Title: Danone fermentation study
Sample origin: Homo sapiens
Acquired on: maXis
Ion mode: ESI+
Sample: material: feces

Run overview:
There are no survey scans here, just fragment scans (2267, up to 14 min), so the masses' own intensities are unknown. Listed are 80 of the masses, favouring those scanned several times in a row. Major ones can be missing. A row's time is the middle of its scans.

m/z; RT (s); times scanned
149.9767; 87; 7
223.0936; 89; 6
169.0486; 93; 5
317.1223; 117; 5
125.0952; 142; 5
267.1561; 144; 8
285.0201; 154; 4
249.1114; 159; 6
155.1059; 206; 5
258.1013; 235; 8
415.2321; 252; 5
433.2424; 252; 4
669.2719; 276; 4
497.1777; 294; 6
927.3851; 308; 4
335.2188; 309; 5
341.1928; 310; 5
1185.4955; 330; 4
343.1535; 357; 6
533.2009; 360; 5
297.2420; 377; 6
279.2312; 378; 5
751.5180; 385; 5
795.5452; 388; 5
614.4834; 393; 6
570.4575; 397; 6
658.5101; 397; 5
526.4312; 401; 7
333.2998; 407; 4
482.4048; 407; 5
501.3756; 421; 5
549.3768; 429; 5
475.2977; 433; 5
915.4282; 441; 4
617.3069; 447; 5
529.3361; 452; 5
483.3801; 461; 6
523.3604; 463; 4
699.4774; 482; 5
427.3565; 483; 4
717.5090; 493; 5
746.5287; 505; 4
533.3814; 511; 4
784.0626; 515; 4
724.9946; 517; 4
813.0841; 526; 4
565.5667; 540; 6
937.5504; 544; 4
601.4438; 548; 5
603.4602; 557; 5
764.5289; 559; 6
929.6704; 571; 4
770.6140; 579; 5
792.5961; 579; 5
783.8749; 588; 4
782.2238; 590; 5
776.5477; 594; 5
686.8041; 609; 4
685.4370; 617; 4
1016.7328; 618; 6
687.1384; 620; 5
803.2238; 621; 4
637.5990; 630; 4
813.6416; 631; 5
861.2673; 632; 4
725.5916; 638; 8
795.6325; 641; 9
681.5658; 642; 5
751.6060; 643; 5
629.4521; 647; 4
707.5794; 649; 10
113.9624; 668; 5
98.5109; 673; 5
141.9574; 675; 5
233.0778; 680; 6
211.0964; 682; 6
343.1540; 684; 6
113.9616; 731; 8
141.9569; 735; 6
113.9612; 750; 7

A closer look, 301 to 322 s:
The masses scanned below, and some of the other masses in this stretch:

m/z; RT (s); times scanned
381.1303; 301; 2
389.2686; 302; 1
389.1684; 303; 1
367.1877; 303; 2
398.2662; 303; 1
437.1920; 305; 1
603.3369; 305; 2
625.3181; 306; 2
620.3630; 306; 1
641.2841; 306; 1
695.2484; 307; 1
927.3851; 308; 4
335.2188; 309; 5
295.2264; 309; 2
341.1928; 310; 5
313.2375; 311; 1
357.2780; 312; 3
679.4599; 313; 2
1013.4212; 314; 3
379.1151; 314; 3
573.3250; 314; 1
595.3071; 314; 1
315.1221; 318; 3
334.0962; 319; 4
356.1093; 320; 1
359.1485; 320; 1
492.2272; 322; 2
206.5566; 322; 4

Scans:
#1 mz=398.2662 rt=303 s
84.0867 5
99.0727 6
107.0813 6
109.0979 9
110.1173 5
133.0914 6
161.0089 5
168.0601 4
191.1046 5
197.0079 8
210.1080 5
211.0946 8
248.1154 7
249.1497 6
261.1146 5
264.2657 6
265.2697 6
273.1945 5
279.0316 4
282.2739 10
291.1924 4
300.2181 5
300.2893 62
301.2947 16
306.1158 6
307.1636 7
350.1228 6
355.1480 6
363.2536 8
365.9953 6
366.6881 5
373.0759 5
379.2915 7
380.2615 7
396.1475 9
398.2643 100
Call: Likely the lipid SPBP 18:0;O3 (C18H40NO6P, [M+H]+).

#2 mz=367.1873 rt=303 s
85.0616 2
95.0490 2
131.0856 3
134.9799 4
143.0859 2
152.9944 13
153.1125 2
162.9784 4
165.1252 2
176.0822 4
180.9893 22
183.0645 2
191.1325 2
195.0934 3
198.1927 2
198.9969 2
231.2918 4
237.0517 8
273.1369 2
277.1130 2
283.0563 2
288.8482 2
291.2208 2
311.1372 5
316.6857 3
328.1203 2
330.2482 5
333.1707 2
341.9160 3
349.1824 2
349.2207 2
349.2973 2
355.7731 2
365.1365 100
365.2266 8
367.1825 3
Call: Tentative composition C16H32O7P+. This scan alone may not settle the call. Much of the strong signal is not assigned to this ion.

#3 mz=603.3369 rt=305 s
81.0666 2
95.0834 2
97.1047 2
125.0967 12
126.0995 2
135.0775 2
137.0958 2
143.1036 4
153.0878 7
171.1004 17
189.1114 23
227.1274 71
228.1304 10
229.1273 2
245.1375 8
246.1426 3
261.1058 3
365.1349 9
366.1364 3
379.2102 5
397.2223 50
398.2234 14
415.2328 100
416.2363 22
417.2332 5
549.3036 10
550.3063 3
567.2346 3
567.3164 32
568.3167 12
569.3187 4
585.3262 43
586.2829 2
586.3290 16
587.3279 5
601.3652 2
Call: Tentative composition C30H51O12+.
Annotated peaks: 125.0967 = C8H13O+; 171.1004 = C9H15O3+; 189.1114 = C9H17O4+; 227.1274 = C12H19O4+; 245.1375 = C12H21O5+; 379.2102 = C21H31O6+; 397.2223 = C21H33O7+; 415.2328 = C21H35O8+ (C9H16O4 lost); 417.2332 = C17H37O11+ (C13H14O lost); 549.3036 = C30H45O9+ (3 H2O lost); 567.3164 = C30H47O10+ (2 H2O lost); 585.3262 = C30H49O11+ (H2O lost)

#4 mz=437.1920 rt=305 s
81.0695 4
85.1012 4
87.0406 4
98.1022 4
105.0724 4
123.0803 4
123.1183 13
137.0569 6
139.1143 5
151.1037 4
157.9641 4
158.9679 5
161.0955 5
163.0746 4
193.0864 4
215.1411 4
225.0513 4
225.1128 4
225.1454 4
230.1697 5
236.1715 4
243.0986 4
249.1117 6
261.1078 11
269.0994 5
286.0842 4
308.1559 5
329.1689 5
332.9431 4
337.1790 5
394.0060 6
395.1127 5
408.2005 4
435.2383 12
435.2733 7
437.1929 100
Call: Tentative composition C24H30NaO6+. This scan alone may not settle the call.

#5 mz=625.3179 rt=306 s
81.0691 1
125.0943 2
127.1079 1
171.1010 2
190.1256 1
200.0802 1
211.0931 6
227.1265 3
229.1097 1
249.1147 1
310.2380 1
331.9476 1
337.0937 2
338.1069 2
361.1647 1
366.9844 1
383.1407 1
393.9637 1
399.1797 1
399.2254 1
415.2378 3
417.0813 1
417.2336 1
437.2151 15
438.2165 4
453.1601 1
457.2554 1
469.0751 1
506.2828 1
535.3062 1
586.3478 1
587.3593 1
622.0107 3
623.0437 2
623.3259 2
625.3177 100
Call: Tentative composition C30H50NaO12+. This scan alone may not settle the call.
Annotated peaks: 81.0691 = C6H9+; 125.0943 = C6H14NaO+; 171.1010 = C9H15O3+; 211.0931 = C9H16NaO4+; 227.1265 = C12H19O4+; 417.2336 = C17H37O11+; 625.3177 = precursor
Candidates for C30H50O12 [M+Na]+, with the chance of each: 14% CC(CC(=O)O)OC1OC(COC(=O)C(C)(C)C)C(OC(=O)C(C)(C)C)C(OC(=O)C(C)(C)C)C1OC(=O)C(C)(C)C; 86% not listed

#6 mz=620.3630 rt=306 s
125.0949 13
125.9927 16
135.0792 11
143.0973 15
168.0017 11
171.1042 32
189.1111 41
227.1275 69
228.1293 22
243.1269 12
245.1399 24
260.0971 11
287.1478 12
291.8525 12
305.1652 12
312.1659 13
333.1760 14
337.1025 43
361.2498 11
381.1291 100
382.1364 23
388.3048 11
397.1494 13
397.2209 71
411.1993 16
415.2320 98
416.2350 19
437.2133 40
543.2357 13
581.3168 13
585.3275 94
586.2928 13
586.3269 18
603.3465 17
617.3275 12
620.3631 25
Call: Composition C30H54NO12+; not identified further. This scan alone may not settle the call.

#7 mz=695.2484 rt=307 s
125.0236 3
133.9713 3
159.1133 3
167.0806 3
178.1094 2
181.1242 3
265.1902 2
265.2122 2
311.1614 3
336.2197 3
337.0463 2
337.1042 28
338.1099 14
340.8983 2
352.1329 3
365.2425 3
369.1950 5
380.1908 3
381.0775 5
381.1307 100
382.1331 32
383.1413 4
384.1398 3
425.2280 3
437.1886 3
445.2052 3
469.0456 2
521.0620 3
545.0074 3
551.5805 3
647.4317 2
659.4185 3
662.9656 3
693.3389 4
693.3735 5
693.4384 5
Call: Tentative formulas, best first: C28H43N2O18+, score 0.18.

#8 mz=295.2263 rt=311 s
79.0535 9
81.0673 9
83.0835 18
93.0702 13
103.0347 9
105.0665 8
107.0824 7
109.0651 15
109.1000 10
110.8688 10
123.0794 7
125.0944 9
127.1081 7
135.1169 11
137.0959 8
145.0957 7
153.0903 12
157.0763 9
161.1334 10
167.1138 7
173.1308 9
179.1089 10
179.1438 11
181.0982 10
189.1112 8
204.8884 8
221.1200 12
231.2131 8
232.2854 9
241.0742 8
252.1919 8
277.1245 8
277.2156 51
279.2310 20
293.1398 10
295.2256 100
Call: Composition C18H31O3+; not identified further.

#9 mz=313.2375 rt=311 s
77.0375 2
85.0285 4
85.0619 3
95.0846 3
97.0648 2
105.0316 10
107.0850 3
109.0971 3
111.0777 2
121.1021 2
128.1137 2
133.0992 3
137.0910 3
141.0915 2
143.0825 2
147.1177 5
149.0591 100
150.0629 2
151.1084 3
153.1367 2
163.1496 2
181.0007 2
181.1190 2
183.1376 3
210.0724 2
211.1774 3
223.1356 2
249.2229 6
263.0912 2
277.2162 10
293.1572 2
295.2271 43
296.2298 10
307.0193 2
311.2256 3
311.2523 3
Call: Ion C18H33O4+, likely [M+H]+ of C18H32O4; structure open.
Annotated peaks: 85.0285 = C4H5O2+; 149.0591 = C9H9O2+; 277.2162 = C18H29O2+ (2 H2O lost); 295.2271 = C18H31O3+ (H2O lost)

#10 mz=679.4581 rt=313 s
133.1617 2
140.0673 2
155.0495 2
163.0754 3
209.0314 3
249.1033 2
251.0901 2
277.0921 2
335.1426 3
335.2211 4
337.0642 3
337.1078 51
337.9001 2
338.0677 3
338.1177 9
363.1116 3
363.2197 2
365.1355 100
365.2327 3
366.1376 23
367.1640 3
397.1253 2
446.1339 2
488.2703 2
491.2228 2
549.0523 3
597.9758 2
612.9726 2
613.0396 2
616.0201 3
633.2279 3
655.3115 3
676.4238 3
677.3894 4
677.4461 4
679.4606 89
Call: Tentative composition C33H68NaO12+. This ion alone may not settle the call.

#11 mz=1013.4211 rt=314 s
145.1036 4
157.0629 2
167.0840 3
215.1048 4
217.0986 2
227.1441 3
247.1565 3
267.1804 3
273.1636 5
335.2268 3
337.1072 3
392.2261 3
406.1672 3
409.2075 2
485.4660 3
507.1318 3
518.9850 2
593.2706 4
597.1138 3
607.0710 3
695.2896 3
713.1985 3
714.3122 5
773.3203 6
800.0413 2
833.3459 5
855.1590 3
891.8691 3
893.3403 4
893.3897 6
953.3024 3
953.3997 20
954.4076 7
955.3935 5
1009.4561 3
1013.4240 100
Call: Tentative composition C46H70NaO23+. This scan alone may not settle the call.
Annotated peaks: 157.0629 = C9H10NaO+; 215.1048 = C12H16NaO2+; 227.1441 = C16H19O+; 267.1804 = C12H27O6+; 273.1636 = C21H21+; 337.1072 = C20H17O5+; 409.2075 = C18H33O10+; 485.4660 = C32H62NaO+; 593.2706 = C32H42NaO9+; 607.0710 = C20H24NaO20+; 833.3459 = C38H57O20+ (C8H13NaO3 lost); 1013.4240 = precursor

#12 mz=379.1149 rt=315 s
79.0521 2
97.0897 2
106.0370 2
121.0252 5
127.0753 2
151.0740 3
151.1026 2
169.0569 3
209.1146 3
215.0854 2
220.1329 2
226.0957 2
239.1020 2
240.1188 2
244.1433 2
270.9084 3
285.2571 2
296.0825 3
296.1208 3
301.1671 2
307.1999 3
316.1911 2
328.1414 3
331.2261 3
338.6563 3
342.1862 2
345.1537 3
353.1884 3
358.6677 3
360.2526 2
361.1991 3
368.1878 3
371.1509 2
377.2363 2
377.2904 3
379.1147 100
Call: Tentative composition C20H20NaO6+.

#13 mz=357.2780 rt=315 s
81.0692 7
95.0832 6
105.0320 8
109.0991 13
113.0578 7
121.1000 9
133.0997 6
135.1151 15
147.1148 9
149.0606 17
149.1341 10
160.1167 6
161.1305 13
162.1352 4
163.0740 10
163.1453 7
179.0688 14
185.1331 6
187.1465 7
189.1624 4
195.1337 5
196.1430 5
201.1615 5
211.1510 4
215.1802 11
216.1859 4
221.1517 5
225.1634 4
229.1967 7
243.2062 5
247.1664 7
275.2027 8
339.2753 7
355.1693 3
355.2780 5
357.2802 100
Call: Composition C24H37O2+; not identified further.

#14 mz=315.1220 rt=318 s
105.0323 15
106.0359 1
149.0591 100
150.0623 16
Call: [M+H]+ of C18H18O5; best candidate, uncertain: Diethylene glycol dibenzoate, O=C(OCCOCCOC(=O)c1ccccc1)c1ccccc1.
Annotated peaks: 149.0591 = C9H9O2+ (C9H10O3 lost)
Candidates for C18H18O5 [M+H]+, with the chance of each: 62% Diethylene glycol dibenzoate, O=C(OCCOCCOC(=O)c1ccccc1)c1ccccc1; 38% not listed

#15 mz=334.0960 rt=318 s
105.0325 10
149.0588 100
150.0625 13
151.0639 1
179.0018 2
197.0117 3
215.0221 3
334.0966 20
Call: Not annotated.

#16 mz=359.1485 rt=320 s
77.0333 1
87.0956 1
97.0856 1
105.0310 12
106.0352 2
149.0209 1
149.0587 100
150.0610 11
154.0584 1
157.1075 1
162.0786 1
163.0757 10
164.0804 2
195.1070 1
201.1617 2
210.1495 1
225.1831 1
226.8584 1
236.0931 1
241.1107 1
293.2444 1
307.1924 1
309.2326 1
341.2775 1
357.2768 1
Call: [M+H]+ of C20H22O6; best candidate, uncertain: Triethylene glycol dibenzoate, O=C(OCCOCCOCCOC(=O)c1ccccc1)c1ccccc1. This scan alone may not settle the call.
Annotated peaks: 149.0587 = C9H9O2+; 163.0757 = C10H11O2+ (C10H12O4 lost)
Candidates for C20H22O6 [M+H]+, with the chance of each: 64% Triethylene glycol dibenzoate, O=C(OCCOCCOCCOC(=O)c1ccccc1)c1ccccc1; 36% not listed

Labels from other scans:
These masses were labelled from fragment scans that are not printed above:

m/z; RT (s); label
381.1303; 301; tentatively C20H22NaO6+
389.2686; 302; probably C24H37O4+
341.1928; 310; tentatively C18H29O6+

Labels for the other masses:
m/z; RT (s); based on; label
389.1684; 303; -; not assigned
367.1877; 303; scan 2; tentatively C16H32O7P+ (the spectrum may be mixed)
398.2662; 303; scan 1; likely SPBP 18:0;O3, C18H40NO6P [M+H]+
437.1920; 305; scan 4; tentatively C24H30NaO6+
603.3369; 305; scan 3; tentatively C30H51O12+
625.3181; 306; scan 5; tentatively C30H50NaO12+
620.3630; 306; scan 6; probably C30H54NO12+
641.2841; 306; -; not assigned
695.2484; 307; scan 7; not assigned
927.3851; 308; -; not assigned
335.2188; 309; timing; probably [M+Na]+ of the molecule that gives 313.2375 (C18H32O4)
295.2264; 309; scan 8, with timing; probably [M+H-H2O]+ of the molecule that gives 313.2375 (C18H32O4)
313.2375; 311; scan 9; probably C18H32O4 [M+H]+
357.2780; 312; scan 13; probably C24H37O2+
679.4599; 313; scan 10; tentatively C33H68NaO12+
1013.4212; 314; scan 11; tentatively C46H70NaO23+
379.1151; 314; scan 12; tentatively C20H20NaO6+
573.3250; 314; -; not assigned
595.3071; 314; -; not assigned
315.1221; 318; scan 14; tentatively Diethylene glycol dibenzoate, C18H18O5 [M+H]+, usually a lab contaminant
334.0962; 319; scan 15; not assigned
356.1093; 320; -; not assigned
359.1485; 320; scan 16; tentatively Triethylene glycol dibenzoate, C20H22O6 [M+H]+, usually a lab contaminant
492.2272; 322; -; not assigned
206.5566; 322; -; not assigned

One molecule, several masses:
- At 311 s, 3 masses probably come from one molecule, C18H32O4: 313.2375 [M+H]+, 335.2188 [M+Na]+ and 295.2264 [M+H-H2O]+.